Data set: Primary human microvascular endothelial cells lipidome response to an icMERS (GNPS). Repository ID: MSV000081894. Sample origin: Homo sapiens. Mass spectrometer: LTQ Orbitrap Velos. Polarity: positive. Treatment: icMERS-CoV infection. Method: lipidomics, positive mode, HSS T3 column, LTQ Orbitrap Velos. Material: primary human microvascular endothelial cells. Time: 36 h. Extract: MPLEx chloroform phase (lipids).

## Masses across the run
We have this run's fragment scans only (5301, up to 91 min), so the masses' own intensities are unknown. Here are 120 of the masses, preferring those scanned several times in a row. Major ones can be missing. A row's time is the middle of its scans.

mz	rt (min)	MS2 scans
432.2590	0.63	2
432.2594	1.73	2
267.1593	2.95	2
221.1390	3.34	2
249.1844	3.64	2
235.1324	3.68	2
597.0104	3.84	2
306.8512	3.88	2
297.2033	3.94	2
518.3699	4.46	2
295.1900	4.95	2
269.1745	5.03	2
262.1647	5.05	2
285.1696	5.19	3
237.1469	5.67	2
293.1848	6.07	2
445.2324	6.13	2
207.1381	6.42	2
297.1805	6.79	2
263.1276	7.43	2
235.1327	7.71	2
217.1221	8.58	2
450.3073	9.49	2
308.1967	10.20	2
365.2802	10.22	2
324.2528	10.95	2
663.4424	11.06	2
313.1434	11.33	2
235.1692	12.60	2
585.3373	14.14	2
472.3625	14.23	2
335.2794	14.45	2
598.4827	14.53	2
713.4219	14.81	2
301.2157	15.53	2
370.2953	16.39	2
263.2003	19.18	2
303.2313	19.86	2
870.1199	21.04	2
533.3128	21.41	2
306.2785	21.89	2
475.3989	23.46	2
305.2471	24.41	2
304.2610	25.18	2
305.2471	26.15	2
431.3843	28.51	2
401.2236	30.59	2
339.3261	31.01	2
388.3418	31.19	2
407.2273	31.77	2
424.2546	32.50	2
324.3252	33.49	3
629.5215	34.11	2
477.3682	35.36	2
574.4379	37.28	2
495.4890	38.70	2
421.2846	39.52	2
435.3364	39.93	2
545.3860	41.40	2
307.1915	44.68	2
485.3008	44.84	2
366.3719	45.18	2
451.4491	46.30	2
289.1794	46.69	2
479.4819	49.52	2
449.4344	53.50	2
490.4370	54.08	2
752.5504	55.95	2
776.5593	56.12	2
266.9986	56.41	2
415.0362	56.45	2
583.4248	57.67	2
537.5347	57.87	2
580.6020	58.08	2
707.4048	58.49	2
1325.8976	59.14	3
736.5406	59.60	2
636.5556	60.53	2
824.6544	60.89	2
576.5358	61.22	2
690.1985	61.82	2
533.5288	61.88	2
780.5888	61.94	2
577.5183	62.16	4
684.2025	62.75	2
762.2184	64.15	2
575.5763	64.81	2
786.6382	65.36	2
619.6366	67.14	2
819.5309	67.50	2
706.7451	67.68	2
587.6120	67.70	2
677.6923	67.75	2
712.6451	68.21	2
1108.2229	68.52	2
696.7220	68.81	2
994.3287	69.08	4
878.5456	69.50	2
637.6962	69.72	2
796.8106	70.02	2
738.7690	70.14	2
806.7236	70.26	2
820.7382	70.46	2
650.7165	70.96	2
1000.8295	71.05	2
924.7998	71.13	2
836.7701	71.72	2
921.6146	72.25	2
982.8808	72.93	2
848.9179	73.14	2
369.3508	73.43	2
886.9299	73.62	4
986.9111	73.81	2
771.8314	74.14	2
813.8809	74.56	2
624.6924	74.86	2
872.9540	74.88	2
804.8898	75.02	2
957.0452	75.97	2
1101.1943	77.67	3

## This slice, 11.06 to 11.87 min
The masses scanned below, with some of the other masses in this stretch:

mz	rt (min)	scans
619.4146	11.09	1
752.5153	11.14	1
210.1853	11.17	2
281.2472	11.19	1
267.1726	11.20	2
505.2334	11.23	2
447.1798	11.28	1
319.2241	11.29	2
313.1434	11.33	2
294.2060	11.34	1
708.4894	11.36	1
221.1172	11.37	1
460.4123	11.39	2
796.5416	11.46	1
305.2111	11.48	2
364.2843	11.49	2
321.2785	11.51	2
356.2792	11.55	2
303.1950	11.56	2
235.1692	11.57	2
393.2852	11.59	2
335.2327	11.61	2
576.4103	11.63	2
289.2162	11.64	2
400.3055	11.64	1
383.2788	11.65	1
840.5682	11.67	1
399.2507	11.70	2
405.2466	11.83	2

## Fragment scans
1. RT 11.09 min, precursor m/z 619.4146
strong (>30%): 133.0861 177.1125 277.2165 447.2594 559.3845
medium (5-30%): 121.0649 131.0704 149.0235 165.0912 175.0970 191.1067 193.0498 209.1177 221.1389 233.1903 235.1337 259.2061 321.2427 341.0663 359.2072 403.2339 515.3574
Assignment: By mass alone: 133.0861 C6H13O3+, 131.0704 C6H11O3+, 121.0649 C8H9O+. Possible markers: 133.0861 (polyethylene glycol unit). Ranked ion formulas (unconfirmed): C31H59N2O10+ 0.13.

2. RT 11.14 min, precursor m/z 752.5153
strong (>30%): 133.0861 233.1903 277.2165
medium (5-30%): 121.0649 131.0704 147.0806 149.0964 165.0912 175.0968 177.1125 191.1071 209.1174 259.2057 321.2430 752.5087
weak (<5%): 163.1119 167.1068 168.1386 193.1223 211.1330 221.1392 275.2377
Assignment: [M+NH4]+ of C38H70O13; a weak lead is CC(C)(C)CC(C)(C)c1ccc(OCCOCCOCCOCCOCCOCCOCCOCCOCCOCCOCCOCCO)cc1 or something close to it. (p = 0.51).
Chance of each structure for C38H70O13 [M+NH4]+:
  CC(C)(C)CC(C)(C)c1ccc(OCCOCCOCCOCCOCCOCCOCCOCCOCCOCCOCCOCCO)cc1 (0.25)
  CCCCCCCCc1ccc(OCCOCCOCCOCCOCCOCCOCCOCCOCCOCCOCCOCCO)cc1 (0.17)
  something else (0.58)
Peak formulas, by exact mass:
  121.0649 C8H9O+
  131.0704 C6H11O3+
  133.0861 C6H13O3+
  147.0806 C10H11O+
  149.0964 C10H13O+
  165.0912 C10H13O2+
  175.0968 C8H15O4+
  177.1125 C8H17O4+
  191.1071 C12H15O2+
  193.1223 C12H17O2+
  209.1174 C12H17O3+
  233.1903 C16H25O+
  259.2057 C18H27O+
  275.2377 C19H31O+
  277.2165 C18H29O2+
  321.2430 C20H33O3+
  752.5087 C38H74NO13+ (precursor)

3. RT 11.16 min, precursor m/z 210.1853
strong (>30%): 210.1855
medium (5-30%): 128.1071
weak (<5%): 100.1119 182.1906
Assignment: Likely formula C13H23NO ([M+H]+, ion C13H24NO+). (p = 0.92).
Peak formulas, by exact mass:
  100.1119 C6H14N+
  128.1071 C7H14NO+
  182.1906 C12H24N+
  210.1855 C13H24NO+ (precursor)

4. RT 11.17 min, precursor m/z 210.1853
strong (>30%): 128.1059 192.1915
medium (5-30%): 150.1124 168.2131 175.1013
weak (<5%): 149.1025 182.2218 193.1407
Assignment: Ion formula C13H24NO+; adduct and structure open. A better scan would help confirm this.

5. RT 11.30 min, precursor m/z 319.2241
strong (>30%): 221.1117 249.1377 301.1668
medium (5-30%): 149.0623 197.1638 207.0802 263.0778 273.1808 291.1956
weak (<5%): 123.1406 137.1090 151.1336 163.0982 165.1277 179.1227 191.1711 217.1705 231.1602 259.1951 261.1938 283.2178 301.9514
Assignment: Ion formula probably C18H32NaO3+. A better scan would help confirm this. Some main peaks are unassigned, so the spectrum may be mixed.

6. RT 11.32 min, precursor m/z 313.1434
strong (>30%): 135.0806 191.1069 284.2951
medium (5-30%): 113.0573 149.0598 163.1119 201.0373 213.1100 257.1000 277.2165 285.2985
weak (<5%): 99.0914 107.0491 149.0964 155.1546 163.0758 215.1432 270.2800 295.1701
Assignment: By mass alone: 163.1119 C11H15O+, 135.0806 C9H11O+.

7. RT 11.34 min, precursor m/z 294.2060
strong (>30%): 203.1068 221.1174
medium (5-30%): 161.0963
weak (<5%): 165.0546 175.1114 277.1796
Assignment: Ion formula C17H28NO3+; adduct and structure open. (p = 1.00). Likely class: Benzene and substituted derivatives.
Peak formulas, by exact mass:
  161.0963 C11H13O+
  175.1114 C12H15O+
  221.1174 C13H17O3+

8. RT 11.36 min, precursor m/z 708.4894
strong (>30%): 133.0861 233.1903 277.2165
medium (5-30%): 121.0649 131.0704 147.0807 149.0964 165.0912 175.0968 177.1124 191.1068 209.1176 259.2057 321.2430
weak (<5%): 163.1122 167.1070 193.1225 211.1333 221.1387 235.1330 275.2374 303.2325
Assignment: Likely formula C36H66O12 ([M+NH4]+, ion C36H70NO12+). (p = 0.90).
Chance of each structure for C36H66O12 [M+NH4]+:
  Octoxynol-11, CC(C)(C)CC(C)(C)c1ccc(OCCOCCOCCOCCOCCOCCOCCOCCOCCOCCOCCO)cc1 (0.44)
  CCCCCCCCc1ccc(OCCOCCOCCOCCOCCOCCOCCOCCOCCOCCOCCO)cc1 (0.20)
  something else (0.36)
Peak formulas, by exact mass:
  121.0649 C8H9O+
  131.0704 C6H11O3+
  133.0861 C6H13O3+
  147.0807 C10H11O+
  149.0964 C10H13O+
  165.0912 C10H13O2+
  175.0968 C8H15O4+
  177.1124 C8H17O4+
  191.1068 C12H15O2+
  209.1176 C12H17O3+
  233.1903 C16H25O+
  259.2057 C18H27O+
  277.2165 C18H29O2+
  321.2430 C20H33O3+

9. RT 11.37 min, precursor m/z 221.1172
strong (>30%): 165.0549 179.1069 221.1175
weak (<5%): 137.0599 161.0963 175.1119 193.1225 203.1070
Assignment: Ion formula C13H17O3+; adduct and structure open. (p = 1.00).
Peak formulas, by exact mass:
  165.0549 C9H9O3+
  179.1069 C11H15O2+
  193.1225 C12H17O2+
  203.1070 C13H15O2+
  221.1175 C13H17O3+ (precursor)

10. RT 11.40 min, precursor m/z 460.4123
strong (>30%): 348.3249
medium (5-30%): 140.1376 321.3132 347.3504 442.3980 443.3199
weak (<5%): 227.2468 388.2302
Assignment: Ranked ion formulas (unconfirmed): C30H54NO2+ 0.41.

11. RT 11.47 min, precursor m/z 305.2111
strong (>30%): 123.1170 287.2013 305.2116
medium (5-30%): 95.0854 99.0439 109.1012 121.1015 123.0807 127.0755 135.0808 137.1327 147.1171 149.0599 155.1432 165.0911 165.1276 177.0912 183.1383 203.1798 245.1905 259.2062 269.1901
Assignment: Ion formula C19H29O3+; adduct and structure open. (p = 0.99).
Peak formulas, by exact mass:
  95.0854 C7H11+
  99.0439 C5H7O2+
  109.1012 C8H13+
  121.1015 C9H13+
  123.0807 C8H11O+
  123.1170 C9H15+
  127.0755 C7H11O2+
  135.0808 C9H11O+
  137.1327 C10H17+
  147.1171 C11H15+
  149.0599 C9H9O2+
  155.1432 C10H19O+
  165.0911 C10H13O2+
  165.1276 C11H17O+
  177.0912 C11H13O2+
  183.1383 C11H19O2+
  203.1798 C15H23+
  245.1905 C17H25O+
  259.2062 C18H27O+
  269.1901 C19H25O+
  287.2013 C19H27O2+
  305.2116 C19H29O3+ (precursor)

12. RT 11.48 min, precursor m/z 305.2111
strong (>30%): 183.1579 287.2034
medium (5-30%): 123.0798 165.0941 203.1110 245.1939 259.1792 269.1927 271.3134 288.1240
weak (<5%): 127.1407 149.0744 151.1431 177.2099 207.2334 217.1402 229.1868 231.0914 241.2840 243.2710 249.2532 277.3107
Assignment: Likely formula C19H28O3 ([M+H]+, ion C19H29O3+).

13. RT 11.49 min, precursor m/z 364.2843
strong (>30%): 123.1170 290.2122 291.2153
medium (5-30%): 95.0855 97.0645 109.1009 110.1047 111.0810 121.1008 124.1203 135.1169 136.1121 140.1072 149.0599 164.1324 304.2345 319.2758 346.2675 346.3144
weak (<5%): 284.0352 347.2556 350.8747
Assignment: Ion formula C22H38NO3+; adduct and structure open. (p = 0.99).
Peak formulas, by exact mass:
  95.0855 C7H11+
  97.0645 C6H9O+
  109.1009 C8H13+
  111.0810 C7H11O+
  121.1008 C9H13+
  123.1170 C9H15+
  135.1169 C10H15+
  136.1121 C9H14N+
  140.1072 C8H14NO+
  149.0599 C9H9O2+
  290.2122 C18H28NO2+

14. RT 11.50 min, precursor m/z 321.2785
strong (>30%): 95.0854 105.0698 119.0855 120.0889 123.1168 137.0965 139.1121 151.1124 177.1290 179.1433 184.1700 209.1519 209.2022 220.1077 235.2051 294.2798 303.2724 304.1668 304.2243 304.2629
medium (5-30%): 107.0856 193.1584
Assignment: Ion formula probably C21H37O2+.

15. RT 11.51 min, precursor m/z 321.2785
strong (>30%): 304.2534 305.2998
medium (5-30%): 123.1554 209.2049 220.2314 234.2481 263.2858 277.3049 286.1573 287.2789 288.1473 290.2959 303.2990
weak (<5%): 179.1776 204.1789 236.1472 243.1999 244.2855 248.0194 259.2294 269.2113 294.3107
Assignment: Ion formula probably C21H37O2+. A better scan would help confirm this.

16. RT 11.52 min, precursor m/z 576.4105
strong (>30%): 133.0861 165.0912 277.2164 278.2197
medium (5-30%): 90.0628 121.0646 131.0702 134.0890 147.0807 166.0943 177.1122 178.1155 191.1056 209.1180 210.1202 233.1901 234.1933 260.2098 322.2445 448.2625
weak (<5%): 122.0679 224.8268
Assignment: [M+NH4]+ of C30H54O9; a weak lead is Anapoe-X-114, CC(C)(C)CC(C)(C)c1ccc(OCCOCCOCCOCCOCCOCCOCCOCCO)cc1 or something close to it. (p = 0.52).
Chance of each structure for C30H54O9 [M+NH4]+:
  Anapoe-X-114, CC(C)(C)CC(C)(C)c1ccc(OCCOCCOCCOCCOCCOCCOCCOCCO)cc1 (0.47)
  CCCCCCCCc1ccc(OCCOCCOCCOCCOCCOCCOCCOCCO)cc1 (0.08)
  something else (0.45)
Peak formulas, by exact mass:
  121.0646 C8H9O+
  131.0702 C6H11O3+
  133.0861 C6H13O3+
  147.0807 C10H11O+
  165.0912 C10H13O2+
  177.1122 C8H17O4+
  209.1180 C12H17O3+
  233.1901 C16H25O+
  277.2164 C18H29O2+

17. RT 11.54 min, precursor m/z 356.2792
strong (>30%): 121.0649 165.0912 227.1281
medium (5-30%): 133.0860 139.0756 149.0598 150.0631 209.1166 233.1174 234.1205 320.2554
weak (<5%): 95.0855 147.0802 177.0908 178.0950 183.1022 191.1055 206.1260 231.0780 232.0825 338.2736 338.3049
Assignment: [M+NH4]+ of C20H34O4; best candidate, uncertain: CC(C)(C)CC(C)(C)c1ccc(OCCOCCOCCO)cc1. (p = 0.50).
Chance of each structure for C20H34O4 [M+NH4]+:
  CC(C)(C)CC(C)(C)c1ccc(OCCOCCOCCO)cc1 (0.50)
  CCCCCC(C)(C)c1ccc(OCCOCCOCCO)cc1 (0.06)
  something else (0.44)
Peak formulas, by exact mass:
  121.0649 C8H9O+
  139.0756 C8H11O2+
  149.0598 C9H9O2+
  165.0912 C10H13O2+
  183.1022 C10H15O3+
  227.1281 C12H19O4+

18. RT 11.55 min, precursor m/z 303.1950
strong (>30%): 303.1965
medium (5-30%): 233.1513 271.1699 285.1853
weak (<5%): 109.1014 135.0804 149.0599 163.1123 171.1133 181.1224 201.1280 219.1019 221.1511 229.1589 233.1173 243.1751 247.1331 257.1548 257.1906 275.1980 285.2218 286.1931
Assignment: Ion formula C19H27O3+; adduct and structure open. (p = 1.00).
Peak formulas, by exact mass:
  109.1014 C8H13+
  135.0804 C9H11O+
  149.0599 C9H9O2+
  163.1123 C11H15O+
  181.1224 C11H17O2+
  201.1280 C14H17O+
  219.1019 C13H15O3+
  229.1589 C16H21O+
  233.1173 C14H17O3+
  243.1751 C17H23O+
  247.1331 C15H19O3+
  257.1548 C17H21O2+
  257.1906 C18H25O+
  271.1699 C18H23O2+
  285.1853 C19H25O2+
  303.1965 C19H27O3+ (precursor)

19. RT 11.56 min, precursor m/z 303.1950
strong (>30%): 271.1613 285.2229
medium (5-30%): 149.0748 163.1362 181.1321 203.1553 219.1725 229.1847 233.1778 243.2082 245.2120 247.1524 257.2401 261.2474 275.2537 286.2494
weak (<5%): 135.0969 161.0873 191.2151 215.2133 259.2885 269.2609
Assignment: Ion formula C19H27O3+; adduct and structure open. A better scan would help confirm this. Some main peaks are unassigned, so the spectrum may be mixed.

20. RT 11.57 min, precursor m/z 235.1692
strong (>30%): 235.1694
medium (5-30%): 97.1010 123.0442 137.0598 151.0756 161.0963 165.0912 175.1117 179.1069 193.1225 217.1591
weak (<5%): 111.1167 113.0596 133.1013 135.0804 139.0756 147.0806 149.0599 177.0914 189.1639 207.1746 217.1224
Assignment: Likely formula C15H22O2 ([M+H]+, ion C15H23O2+). (p = 0.94).
Peak formulas, by exact mass:
  97.1010 C7H13+
  111.1167 C8H15+
  113.0596 C6H9O2+
  123.0442 C7H7O2+
  133.1013 C10H13+
  135.0804 C9H11O+
  137.0598 C8H9O2+
  139.0756 C8H11O2+
  147.0806 C10H11O+
  149.0599 C9H9O2+
  151.0756 C9H11O2+
  161.0963 C11H13O+
  165.0912 C10H13O2+
  175.1117 C12H15O+
  177.0914 C11H13O2+
  179.1069 C11H15O2+
  189.1639 C14H21+
  193.1225 C12H17O2+
  207.1746 C14H23O+
  217.1591 C15H21O+
  235.1694 C15H23O2+ (precursor)

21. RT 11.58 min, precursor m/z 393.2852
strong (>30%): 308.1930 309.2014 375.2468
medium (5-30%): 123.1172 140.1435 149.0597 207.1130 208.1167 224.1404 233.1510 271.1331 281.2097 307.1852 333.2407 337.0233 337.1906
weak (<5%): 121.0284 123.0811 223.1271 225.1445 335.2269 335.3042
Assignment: By mass alone: 140.1435 C9H18N+, 123.1172 C9H15+.

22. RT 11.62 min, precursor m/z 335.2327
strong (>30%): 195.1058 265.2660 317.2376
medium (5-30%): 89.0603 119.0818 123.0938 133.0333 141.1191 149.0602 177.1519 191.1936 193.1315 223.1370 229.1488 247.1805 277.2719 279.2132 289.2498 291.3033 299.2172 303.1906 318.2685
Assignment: Ion formula probably C19H31N2O3+. Some main peaks are unassigned, so the spectrum may be mixed.

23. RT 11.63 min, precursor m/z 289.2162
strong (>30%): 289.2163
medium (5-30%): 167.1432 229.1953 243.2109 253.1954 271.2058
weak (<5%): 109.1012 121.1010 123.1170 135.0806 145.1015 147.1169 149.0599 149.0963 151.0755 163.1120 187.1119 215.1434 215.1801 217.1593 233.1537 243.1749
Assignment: Ion formula C19H29O2+; adduct and structure open. (p = 1.00).
Peak formulas, by exact mass:
  109.1012 C8H13+
  121.1010 C9H13+
  123.1170 C9H15+
  135.0806 C9H11O+
  145.1015 C11H13+
  147.1169 C11H15+
  149.0599 C9H9O2+
  149.0963 C10H13O+
  151.0755 C9H11O2+
  163.1120 C11H15O+
  167.1432 C11H19O+
  187.1119 C13H15O+
  215.1434 C15H19O+
  215.1801 C16H23+
  217.1593 C15H21O+
  229.1953 C17H25+
  233.1537 C15H21O2+
  243.1749 C17H23O+
  243.2109 C18H27+
  253.1954 C19H25+
  271.2058 C19H27O+
  289.2163 C19H29O2+ (precursor)

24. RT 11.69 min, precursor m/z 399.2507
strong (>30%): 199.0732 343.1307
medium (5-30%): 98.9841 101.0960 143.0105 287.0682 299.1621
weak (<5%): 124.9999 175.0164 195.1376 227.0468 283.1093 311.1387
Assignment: Ion formula C18H40O7P+; adduct and structure open. Some main peaks are unassigned, so the spectrum may be mixed.

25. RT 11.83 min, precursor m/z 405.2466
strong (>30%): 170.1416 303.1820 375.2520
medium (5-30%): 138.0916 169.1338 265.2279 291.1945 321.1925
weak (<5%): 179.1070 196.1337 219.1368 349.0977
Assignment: By mass alone: 169.1338 C9H17N2O+, 138.0916 C8H12NO+.

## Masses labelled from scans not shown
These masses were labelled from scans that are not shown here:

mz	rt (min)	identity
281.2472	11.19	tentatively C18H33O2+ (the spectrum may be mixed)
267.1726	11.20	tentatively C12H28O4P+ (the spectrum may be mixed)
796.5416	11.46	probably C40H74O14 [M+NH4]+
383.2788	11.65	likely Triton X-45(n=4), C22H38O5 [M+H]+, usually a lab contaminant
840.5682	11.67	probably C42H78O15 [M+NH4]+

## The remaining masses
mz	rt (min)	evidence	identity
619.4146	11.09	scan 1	not assigned
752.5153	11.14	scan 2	tentatively CC(C)(C)CC(C)(C)c1ccc(OCCOCCOCCOCCOCCOCCOCCOCCOCCOCCOCCOCCO)cc1 or an isomer, C38H70O13 [M+NH4]+, usually a lab contaminant
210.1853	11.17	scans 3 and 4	probably C13H23NO [M+H]+
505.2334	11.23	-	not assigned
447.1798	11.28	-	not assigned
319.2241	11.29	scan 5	tentatively C18H32NaO3+ (the spectrum may be mixed)
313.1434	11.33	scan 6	not assigned
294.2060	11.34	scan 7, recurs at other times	C17H28NO3+ (perhaps background, or a peak's tail)
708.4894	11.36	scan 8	probably C36H66O12 [M+NH4]+
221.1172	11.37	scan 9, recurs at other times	C13H17O3+ (perhaps background, or a peak's tail)
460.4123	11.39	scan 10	not assigned
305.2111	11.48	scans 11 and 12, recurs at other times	probably C19H28O3 [M+H]+ (perhaps background, or a peak's tail)
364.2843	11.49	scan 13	C22H38NO3+
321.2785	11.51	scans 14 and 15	tentatively C21H37O2+
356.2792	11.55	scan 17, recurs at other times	tentatively CC(C)(C)CC(C)(C)c1ccc(OCCOCCOCCO)cc1, C20H34O4 [M+NH4]+, usually a lab contaminant (perhaps background, or a peak's tail)
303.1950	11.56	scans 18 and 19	C19H27O3+
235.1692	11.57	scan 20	probably C15H22O2 [M+H]+
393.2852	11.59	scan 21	not assigned
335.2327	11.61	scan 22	tentatively C19H31N2O3+ (the spectrum may be mixed)
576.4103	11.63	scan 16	tentatively Anapoe-X-114 or an isomer, C30H54O9 [M+NH4]+, usually a lab contaminant
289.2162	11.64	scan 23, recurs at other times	C19H29O2+ (perhaps background, or a peak's tail)
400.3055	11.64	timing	probably [M+NH4]+ of the molecule that gives 383.2788 (likely Triton X-45(n=4)), usually a lab contaminant
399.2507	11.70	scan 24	probably C18H40O7P+ (the spectrum may be mixed)
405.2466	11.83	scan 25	not assigned

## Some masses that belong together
- At 11.65 min, 2 masses probably come from one molecule, likely Triton X-45(n=4) (C22H38O5), usually a lab contaminant: 383.2788 [M+H]+ and 400.3055 [M+NH4]+.